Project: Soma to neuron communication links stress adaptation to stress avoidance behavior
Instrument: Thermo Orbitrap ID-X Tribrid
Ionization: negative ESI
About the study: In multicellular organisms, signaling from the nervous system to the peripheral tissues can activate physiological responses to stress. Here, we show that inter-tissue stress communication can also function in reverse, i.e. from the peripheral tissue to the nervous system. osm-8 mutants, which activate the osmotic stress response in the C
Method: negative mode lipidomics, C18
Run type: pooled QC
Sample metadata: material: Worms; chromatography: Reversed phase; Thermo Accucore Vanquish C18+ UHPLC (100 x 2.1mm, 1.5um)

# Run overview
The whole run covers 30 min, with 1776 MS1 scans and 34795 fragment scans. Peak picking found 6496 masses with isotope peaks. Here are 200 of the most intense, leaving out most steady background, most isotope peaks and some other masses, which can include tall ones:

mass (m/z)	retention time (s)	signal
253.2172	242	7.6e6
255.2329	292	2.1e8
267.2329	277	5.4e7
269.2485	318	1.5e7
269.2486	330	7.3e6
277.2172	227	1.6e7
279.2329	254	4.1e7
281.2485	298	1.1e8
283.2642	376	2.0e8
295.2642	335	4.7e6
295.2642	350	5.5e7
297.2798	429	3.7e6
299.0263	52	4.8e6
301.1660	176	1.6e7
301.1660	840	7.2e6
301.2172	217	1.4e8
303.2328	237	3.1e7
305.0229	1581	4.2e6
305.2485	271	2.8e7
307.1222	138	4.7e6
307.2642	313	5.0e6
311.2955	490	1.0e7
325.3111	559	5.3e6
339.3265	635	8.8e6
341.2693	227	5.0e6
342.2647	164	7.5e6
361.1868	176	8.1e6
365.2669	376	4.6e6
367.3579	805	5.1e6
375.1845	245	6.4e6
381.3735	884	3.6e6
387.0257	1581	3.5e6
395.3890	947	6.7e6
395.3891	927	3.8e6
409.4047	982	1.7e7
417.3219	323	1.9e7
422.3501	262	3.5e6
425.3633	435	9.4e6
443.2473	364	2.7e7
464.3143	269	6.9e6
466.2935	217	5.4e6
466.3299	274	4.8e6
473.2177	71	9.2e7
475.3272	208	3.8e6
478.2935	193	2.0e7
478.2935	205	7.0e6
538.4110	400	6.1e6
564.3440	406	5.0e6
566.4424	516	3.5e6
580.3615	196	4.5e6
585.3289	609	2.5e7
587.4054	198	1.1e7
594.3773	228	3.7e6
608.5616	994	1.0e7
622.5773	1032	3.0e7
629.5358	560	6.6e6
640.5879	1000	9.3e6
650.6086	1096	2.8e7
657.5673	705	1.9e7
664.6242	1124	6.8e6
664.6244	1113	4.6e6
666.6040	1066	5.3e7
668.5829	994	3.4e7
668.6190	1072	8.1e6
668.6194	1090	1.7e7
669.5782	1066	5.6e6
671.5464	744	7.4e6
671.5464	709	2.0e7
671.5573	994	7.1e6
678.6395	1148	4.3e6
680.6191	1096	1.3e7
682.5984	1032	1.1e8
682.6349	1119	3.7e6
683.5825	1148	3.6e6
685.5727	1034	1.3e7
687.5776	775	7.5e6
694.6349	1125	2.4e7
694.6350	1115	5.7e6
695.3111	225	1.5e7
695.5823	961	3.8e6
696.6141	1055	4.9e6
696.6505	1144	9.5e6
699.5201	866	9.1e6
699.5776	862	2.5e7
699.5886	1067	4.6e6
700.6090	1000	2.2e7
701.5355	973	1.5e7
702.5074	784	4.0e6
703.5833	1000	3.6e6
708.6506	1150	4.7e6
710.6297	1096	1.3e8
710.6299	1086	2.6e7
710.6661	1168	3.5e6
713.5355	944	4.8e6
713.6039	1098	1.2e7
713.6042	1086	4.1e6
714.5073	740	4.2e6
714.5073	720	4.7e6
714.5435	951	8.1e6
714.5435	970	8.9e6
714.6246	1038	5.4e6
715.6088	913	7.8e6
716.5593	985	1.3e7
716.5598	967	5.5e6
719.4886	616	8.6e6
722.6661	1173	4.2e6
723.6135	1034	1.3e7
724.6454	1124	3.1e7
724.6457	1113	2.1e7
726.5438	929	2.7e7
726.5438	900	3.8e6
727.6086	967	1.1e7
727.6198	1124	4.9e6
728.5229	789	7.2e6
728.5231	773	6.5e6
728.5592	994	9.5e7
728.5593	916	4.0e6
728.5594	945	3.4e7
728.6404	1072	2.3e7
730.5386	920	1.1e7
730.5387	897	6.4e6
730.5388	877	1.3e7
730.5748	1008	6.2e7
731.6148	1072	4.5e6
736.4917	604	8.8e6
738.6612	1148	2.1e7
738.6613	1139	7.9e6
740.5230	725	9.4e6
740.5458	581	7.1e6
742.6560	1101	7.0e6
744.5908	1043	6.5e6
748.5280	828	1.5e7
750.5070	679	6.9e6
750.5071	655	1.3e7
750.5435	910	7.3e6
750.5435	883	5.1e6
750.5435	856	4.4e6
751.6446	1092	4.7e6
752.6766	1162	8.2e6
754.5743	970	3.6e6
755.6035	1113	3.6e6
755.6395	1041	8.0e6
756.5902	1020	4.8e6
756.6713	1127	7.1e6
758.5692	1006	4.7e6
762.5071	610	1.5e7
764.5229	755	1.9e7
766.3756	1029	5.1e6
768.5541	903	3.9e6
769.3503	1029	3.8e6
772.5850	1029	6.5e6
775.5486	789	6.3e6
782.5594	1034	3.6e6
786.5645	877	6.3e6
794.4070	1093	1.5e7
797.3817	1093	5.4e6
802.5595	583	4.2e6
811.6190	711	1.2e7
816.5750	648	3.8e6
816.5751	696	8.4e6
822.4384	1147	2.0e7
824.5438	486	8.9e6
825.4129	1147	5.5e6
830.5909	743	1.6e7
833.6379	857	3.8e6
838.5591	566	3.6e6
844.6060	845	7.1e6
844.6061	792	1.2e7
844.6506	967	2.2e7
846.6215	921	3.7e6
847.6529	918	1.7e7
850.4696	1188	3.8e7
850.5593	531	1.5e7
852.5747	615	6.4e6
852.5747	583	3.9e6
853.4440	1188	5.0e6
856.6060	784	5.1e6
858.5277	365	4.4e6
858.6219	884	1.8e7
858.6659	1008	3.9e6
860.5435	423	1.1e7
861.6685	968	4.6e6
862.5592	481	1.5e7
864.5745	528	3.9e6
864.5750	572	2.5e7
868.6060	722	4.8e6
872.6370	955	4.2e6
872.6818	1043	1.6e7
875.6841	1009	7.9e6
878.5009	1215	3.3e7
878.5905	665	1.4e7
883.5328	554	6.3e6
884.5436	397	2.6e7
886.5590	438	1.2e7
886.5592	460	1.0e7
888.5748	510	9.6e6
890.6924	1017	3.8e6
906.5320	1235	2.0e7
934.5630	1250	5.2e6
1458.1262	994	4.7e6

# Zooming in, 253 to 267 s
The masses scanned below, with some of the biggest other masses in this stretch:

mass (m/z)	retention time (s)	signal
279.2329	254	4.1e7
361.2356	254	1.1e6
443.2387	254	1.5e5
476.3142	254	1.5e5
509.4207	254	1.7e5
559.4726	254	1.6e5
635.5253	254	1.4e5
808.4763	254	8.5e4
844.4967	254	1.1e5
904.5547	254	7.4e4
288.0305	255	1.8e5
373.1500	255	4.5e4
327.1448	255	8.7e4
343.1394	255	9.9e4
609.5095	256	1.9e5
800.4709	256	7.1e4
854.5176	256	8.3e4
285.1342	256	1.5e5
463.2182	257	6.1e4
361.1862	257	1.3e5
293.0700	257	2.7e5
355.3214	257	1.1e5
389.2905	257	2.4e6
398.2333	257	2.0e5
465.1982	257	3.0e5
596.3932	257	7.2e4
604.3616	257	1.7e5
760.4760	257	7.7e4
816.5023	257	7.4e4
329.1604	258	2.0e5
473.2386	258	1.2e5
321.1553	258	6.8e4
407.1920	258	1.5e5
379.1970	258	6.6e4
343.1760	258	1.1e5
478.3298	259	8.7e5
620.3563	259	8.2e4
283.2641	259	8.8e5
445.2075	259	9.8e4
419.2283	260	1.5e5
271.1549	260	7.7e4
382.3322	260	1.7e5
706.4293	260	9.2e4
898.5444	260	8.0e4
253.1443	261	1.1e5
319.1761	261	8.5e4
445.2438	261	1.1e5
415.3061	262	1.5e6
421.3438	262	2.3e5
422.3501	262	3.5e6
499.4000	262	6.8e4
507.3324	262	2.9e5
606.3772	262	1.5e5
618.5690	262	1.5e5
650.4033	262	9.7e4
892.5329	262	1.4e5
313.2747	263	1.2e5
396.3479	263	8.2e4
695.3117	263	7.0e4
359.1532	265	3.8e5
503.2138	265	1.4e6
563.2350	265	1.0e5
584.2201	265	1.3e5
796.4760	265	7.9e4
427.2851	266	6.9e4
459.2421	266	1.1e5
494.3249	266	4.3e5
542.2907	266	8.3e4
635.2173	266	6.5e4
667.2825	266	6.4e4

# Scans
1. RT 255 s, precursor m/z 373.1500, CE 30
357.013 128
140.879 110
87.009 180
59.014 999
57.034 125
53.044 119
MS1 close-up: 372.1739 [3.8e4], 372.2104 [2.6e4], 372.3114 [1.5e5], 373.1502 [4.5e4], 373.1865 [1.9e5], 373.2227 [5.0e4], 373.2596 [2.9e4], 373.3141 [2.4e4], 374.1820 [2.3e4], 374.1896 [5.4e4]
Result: Tentative composition C17H25O9-. A better scan would help confirm this. Estimated probability 0.86. The spectrum may be mixed.
Assigned peaks: 87.009 C3H3O3-; 59.014 C2H3O2-; 57.034 C3H5O-

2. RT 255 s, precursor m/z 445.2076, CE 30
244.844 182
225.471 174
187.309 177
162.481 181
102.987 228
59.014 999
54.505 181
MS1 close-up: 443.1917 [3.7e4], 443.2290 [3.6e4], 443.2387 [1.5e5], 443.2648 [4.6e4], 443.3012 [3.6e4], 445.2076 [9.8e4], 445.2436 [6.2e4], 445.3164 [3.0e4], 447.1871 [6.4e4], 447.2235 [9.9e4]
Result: The ion is C21H33O10-. Another ion of the same compound would help confirm this. Some main peaks are unassigned, so the spectrum may be mixed.

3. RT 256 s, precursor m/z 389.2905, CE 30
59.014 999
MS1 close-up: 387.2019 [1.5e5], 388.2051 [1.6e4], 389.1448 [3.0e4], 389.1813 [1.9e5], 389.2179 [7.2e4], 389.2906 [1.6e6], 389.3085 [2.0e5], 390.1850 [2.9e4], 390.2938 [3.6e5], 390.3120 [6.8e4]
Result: The ion is C21H41O6-. A better scan would help confirm this. Estimated probability 0.95.
Assigned peaks: 59.014 C2H3O2-

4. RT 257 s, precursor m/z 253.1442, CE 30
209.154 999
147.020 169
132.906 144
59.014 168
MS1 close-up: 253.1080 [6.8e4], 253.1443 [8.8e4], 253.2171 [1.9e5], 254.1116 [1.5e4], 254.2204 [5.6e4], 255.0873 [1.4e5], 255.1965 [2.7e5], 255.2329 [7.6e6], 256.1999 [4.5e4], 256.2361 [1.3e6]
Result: Ion C14H21O4-, likely [M-H]- of C14H22O4; structure open. Estimated probability 0.85. The spectrum may be mixed.
Possible structures for C14H22O4 [M-H]- (probability): 26% C=C1C(=O)OC(CCCCCCCC)C1C(=O)O; 5% 4-methyl-2-octyl-5-oxo-2H-furan-3-carboxylic acid, CCCCCCCCC1OC(=O)C(C)=C1C(=O)O; 69% none of these
Assigned peaks: 209.154 C13H21O2- (CO2 lost); 59.014 C2H3O2-

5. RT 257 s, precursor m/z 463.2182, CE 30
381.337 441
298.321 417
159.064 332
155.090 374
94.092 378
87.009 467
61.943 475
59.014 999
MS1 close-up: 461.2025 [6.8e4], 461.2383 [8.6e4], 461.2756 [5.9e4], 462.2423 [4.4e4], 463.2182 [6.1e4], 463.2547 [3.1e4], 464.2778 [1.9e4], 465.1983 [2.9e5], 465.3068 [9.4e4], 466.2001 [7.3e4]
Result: The ion is C21H35O11-. Another ion of the same compound would help confirm this. Some main peaks are unassigned, so the spectrum may be mixed.

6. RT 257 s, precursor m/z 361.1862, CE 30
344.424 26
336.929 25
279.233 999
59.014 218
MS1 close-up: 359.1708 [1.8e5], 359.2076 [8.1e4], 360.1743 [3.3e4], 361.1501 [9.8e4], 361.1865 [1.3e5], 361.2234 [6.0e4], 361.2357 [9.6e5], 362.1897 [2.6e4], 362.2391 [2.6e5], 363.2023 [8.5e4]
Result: The ion is C17H29O8-. A better scan would help confirm this. Some main peaks are unassigned, so the spectrum may be mixed. The spectrum may be mixed.

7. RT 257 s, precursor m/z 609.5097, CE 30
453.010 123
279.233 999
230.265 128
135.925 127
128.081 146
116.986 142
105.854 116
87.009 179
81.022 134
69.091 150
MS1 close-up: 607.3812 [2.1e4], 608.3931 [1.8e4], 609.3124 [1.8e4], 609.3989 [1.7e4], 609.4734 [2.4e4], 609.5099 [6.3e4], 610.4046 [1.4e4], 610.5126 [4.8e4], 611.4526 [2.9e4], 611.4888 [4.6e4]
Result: Tentative composition C37H69O6-. A better scan would help confirm this. Estimated probability 0.75.
Assigned peaks: 279.233 C18H31O2-; 87.009 C3H3O3-

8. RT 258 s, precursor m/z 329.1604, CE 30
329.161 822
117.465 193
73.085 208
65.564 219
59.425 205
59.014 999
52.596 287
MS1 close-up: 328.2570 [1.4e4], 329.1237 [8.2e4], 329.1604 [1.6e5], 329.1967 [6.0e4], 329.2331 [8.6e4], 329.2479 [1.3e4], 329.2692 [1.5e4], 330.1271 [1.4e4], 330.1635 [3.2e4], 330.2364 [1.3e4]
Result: The ion is C16H25O7-. A better scan would help confirm this. The spectrum may be mixed.

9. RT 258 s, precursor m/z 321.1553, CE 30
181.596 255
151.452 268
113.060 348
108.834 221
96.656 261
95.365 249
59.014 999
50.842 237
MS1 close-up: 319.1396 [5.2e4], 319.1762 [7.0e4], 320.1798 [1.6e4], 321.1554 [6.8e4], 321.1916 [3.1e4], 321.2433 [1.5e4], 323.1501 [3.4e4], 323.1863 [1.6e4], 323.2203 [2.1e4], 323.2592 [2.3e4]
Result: The ion is C14H25O8-. A better scan would help confirm this. Some main peaks are unassigned, so the spectrum may be mixed.

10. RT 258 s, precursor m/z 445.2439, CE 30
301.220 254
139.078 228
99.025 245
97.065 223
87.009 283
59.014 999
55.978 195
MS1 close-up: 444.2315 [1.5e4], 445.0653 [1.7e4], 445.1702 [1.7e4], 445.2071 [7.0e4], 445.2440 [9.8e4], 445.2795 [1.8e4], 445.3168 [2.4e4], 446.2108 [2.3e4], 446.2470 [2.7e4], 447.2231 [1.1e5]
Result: Tentative composition C22H37O9-. A better scan would help confirm this. Estimated probability 0.75. The spectrum may be mixed.
Assigned peaks: 97.065 C6H9O-; 87.009 C3H3O3-; 59.014 C2H3O2-

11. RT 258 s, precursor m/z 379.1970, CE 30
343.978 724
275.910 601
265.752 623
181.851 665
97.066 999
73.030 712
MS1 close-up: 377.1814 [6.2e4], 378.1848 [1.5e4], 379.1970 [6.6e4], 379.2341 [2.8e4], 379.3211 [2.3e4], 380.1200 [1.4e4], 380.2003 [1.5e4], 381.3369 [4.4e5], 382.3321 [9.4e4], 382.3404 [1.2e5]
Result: Tentative composition C17H31O9-. Some main peaks are unassigned, so the spectrum may be mixed.

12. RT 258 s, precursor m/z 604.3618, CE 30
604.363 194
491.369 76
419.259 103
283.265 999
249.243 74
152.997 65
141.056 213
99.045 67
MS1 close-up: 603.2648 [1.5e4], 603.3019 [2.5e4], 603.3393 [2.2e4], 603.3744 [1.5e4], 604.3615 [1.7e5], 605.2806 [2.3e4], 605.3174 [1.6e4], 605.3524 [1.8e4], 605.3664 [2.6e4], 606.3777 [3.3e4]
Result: Tentative composition C30H55NO9P-.
Assigned peaks: 604.363 precursor; 283.265 C18H35O2-; 141.056 C7H9O3-; 99.045 C5H7O2-

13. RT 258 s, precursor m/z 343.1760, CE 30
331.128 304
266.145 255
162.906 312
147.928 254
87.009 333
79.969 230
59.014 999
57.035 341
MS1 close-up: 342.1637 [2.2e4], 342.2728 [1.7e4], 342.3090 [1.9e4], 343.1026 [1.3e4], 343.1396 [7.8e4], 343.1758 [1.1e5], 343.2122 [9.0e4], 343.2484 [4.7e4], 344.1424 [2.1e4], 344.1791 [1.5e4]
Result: Tentative composition C17H27O7-. Estimated probability 0.65. The spectrum may be mixed.
Assigned peaks: 87.009 C3H3O3-; 59.014 C2H3O2-; 57.035 C3H5O-

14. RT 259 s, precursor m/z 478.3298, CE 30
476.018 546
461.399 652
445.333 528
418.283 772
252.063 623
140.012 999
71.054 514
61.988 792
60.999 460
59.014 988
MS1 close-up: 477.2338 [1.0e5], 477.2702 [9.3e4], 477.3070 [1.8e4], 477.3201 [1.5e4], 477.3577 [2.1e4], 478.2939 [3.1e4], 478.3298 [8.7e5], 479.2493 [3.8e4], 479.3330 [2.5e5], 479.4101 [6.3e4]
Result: The ion is C24H49NO6P-. A better scan would help confirm this.

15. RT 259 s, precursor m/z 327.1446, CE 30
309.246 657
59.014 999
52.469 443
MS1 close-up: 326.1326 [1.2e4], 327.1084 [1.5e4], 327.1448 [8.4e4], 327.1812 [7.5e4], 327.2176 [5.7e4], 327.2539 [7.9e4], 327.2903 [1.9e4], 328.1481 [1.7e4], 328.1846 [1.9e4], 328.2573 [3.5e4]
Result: Tentative composition C16H23O7-. A better scan would help confirm this. The spectrum may be mixed.

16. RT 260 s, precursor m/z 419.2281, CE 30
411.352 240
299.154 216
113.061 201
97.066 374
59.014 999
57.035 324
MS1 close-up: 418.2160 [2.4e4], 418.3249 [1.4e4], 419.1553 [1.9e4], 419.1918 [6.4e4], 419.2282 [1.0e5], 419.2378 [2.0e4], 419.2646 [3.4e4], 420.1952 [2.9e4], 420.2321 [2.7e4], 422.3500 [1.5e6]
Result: The ion is C20H35O9-. Estimated probability 0.94.
Assigned peaks: 113.061 C6H9O2-; 97.066 C6H9O-; 59.014 C2H3O2-; 57.035 C3H5O-

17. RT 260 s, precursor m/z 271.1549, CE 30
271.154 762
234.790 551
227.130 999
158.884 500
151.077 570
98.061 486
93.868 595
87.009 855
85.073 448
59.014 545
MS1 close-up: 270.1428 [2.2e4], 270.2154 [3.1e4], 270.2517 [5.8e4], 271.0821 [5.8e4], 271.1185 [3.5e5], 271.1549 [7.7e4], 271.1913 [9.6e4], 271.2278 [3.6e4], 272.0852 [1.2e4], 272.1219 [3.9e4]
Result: Tentative composition C14H23O5-. A better scan would help confirm this. The spectrum may be mixed.

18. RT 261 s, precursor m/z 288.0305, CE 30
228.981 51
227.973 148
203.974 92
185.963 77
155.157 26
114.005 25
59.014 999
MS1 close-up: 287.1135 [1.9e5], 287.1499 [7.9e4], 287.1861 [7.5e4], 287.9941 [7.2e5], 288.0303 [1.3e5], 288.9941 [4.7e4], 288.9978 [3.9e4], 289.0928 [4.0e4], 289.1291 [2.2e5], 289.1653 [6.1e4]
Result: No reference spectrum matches. Formula candidates: C11H12Cl2N3O2-, score 0.55. The first would be C11H13Cl2N3O2 as [M-H]-. Under C11H12Cl2N3O2-: peaks explained: 227.973 C8H4Cl2N3O-, 203.974 C6H4Cl2N3O-, 185.963 C6H2Cl2N3-, 59.014 C2H3O2-. The spectrum may be mixed.

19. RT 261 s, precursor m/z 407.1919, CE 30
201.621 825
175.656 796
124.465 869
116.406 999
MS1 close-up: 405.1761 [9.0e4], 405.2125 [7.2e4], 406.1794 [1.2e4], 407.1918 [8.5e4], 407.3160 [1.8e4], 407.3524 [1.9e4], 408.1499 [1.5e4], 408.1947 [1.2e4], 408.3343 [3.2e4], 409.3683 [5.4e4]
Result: Tentative composition C18H31O10-. A better scan would help confirm this. Some main peaks are unassigned, so the spectrum may be mixed.

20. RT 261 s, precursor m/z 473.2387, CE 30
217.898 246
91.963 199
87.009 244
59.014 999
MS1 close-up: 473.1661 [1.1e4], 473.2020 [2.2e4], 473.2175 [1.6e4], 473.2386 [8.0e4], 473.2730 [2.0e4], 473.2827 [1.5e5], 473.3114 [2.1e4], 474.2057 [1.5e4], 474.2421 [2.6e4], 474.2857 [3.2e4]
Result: Tentative composition C23H37O10-. Another ion of the same compound would help confirm this. Estimated probability 0.72. The spectrum may be mixed.
Assigned peaks: 87.009 C3H3O3-; 59.014 C2H3O2-

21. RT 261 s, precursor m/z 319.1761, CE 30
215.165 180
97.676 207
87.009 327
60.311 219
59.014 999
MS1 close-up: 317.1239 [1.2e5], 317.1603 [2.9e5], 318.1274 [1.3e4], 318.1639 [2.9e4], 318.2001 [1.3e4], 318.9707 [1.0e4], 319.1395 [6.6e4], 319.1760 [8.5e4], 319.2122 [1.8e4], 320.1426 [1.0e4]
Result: The ion is C15H27O7-. Estimated probability 0.98. The spectrum may be mixed.
Assigned peaks: 215.165 C12H23O3-; 87.009 C3H3O3-; 59.014 C2H3O2-

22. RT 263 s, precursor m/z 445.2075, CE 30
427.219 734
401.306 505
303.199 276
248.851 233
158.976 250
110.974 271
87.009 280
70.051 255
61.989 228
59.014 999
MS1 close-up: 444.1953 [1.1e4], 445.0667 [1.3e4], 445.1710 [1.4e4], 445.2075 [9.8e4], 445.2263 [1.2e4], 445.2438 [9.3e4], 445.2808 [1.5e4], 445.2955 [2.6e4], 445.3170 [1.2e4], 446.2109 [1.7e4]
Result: The ion is C21H33O10-. A better scan would help confirm this. Some main peaks are unassigned, so the spectrum may be mixed. The spectrum may be mixed.

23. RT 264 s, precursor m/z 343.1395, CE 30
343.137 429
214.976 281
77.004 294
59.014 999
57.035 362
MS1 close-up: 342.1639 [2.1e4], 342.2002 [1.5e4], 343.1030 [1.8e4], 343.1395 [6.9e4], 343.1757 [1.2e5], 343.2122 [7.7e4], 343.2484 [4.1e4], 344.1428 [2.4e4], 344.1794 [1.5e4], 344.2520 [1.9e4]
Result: Tentative composition C16H23O8-. Estimated probability 0.85. The spectrum may be mixed.
Assigned peaks: 343.137 precursor; 59.014 C2H3O2-; 57.035 C3H5O-

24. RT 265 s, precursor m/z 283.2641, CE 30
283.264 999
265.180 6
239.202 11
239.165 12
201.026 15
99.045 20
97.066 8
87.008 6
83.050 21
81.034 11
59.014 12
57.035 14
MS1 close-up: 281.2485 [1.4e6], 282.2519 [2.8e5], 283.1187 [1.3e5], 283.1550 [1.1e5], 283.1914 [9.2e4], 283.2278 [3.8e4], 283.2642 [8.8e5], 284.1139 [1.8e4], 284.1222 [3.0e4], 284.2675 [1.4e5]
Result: Ion C18H35O2-, likely [M-H]- of C18H36O2; structure open. Estimated probability 0.93.
Assigned peaks: 283.264 precursor; 239.202 C15H27O2- (C3H8 lost); 99.045 C5H7O2-; 97.066 C6H9O-; 83.050 C5H7O-; 81.034 C5H5O-; 59.014 C2H3O2-; 57.035 C3H5O-

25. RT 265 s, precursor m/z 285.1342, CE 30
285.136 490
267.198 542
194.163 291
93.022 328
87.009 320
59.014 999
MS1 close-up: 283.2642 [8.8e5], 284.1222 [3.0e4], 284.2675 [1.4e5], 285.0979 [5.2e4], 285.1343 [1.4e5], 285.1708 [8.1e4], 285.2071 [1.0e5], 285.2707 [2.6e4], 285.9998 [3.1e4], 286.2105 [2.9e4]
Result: Tentative composition C14H21O6-. Estimated probability 0.51. The spectrum may be mixed.
Assigned peaks: 285.136 precursor; 87.009 C3H3O3-; 59.014 C2H3O2-

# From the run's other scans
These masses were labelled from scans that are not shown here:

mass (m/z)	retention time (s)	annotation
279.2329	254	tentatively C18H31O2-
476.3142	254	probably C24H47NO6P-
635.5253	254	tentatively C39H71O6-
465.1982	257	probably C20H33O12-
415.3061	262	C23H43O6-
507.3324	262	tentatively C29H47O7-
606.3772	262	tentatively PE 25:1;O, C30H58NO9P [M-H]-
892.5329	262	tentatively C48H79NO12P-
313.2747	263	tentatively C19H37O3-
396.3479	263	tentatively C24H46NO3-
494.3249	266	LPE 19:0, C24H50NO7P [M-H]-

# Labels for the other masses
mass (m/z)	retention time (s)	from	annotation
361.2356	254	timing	probably [M-H+CH3COONa]- of the molecule that gives 279.2329 (tentatively C18H32O2)
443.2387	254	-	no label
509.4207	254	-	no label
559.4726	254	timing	probably [2M-H]- of the molecule that gives 279.2329 (tentatively C18H32O2)
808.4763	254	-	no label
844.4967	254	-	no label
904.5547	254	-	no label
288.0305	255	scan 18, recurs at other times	no label (perhaps background, or a peak's tail)
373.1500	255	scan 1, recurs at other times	tentatively C17H25O9- (the spectrum may be mixed) (perhaps background, or a peak's tail)
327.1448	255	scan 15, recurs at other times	tentatively C16H23O7- (the spectrum may be mixed) (perhaps background, or a peak's tail)
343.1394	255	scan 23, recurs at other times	tentatively C16H23O8- (the spectrum may be mixed) (perhaps background, or a peak's tail)
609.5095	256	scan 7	tentatively C37H69O6-
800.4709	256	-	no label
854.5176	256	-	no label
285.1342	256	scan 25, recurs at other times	tentatively C14H21O6- (the spectrum may be mixed) (perhaps background, or a peak's tail)
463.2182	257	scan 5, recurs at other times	probably C21H35O11- (the spectrum may be mixed) (perhaps background, or a peak's tail)
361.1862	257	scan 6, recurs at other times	probably C17H29O8- (the spectrum may be mixed) (perhaps background, or a peak's tail)
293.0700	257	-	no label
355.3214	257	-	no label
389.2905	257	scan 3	probably C21H41O6-
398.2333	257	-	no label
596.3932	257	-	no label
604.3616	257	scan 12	tentatively C30H55NO9P-
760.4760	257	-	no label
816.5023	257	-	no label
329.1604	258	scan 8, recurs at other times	probably C16H25O7- (the spectrum may be mixed) (perhaps background, or a peak's tail)
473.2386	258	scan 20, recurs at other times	tentatively C23H37O10- (the spectrum may be mixed) (perhaps background, or a peak's tail)
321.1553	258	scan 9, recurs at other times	probably C14H25O8- (the spectrum may be mixed) (perhaps background, or a peak's tail)
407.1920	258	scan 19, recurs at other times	tentatively C18H31O10- (the spectrum may be mixed) (perhaps background, or a peak's tail)
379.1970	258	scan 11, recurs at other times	tentatively C17H31O9- (the spectrum may be mixed) (perhaps background, or a peak's tail)
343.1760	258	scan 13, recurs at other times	tentatively C17H27O7- (the spectrum may be mixed) (perhaps background, or a peak's tail)
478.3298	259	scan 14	probably C24H49NO6P-
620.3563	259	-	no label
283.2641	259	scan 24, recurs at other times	probably C18H36O2 [M-H]- (perhaps background, or a peak's tail)
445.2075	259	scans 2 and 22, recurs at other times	probably C21H33O10- (the spectrum may be mixed) (perhaps background, or a peak's tail)
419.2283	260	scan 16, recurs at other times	C20H35O9- (perhaps background, or a peak's tail)
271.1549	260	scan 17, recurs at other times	tentatively C14H23O5- (the spectrum may be mixed) (perhaps background, or a peak's tail)
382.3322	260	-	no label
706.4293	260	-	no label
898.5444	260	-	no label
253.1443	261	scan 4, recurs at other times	probably C14H22O4 [M-H]- (the spectrum may be mixed) (perhaps background, or a peak's tail)
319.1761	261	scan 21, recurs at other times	C15H27O7- (the spectrum may be mixed) (perhaps background, or a peak's tail)
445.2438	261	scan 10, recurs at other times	tentatively C22H37O9- (the spectrum may be mixed) (perhaps background, or a peak's tail)
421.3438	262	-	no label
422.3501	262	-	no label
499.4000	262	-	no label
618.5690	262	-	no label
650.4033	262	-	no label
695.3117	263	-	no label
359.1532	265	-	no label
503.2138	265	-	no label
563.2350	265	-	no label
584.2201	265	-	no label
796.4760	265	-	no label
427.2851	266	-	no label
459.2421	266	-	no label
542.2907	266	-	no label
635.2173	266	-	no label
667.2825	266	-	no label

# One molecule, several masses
- At 254 s, 3 masses probably come from one molecule, C18H32O2: 279.2329 [M-H]-, 361.2356 [M-H+CH3COONa]- and 559.4726 [2M-H]-.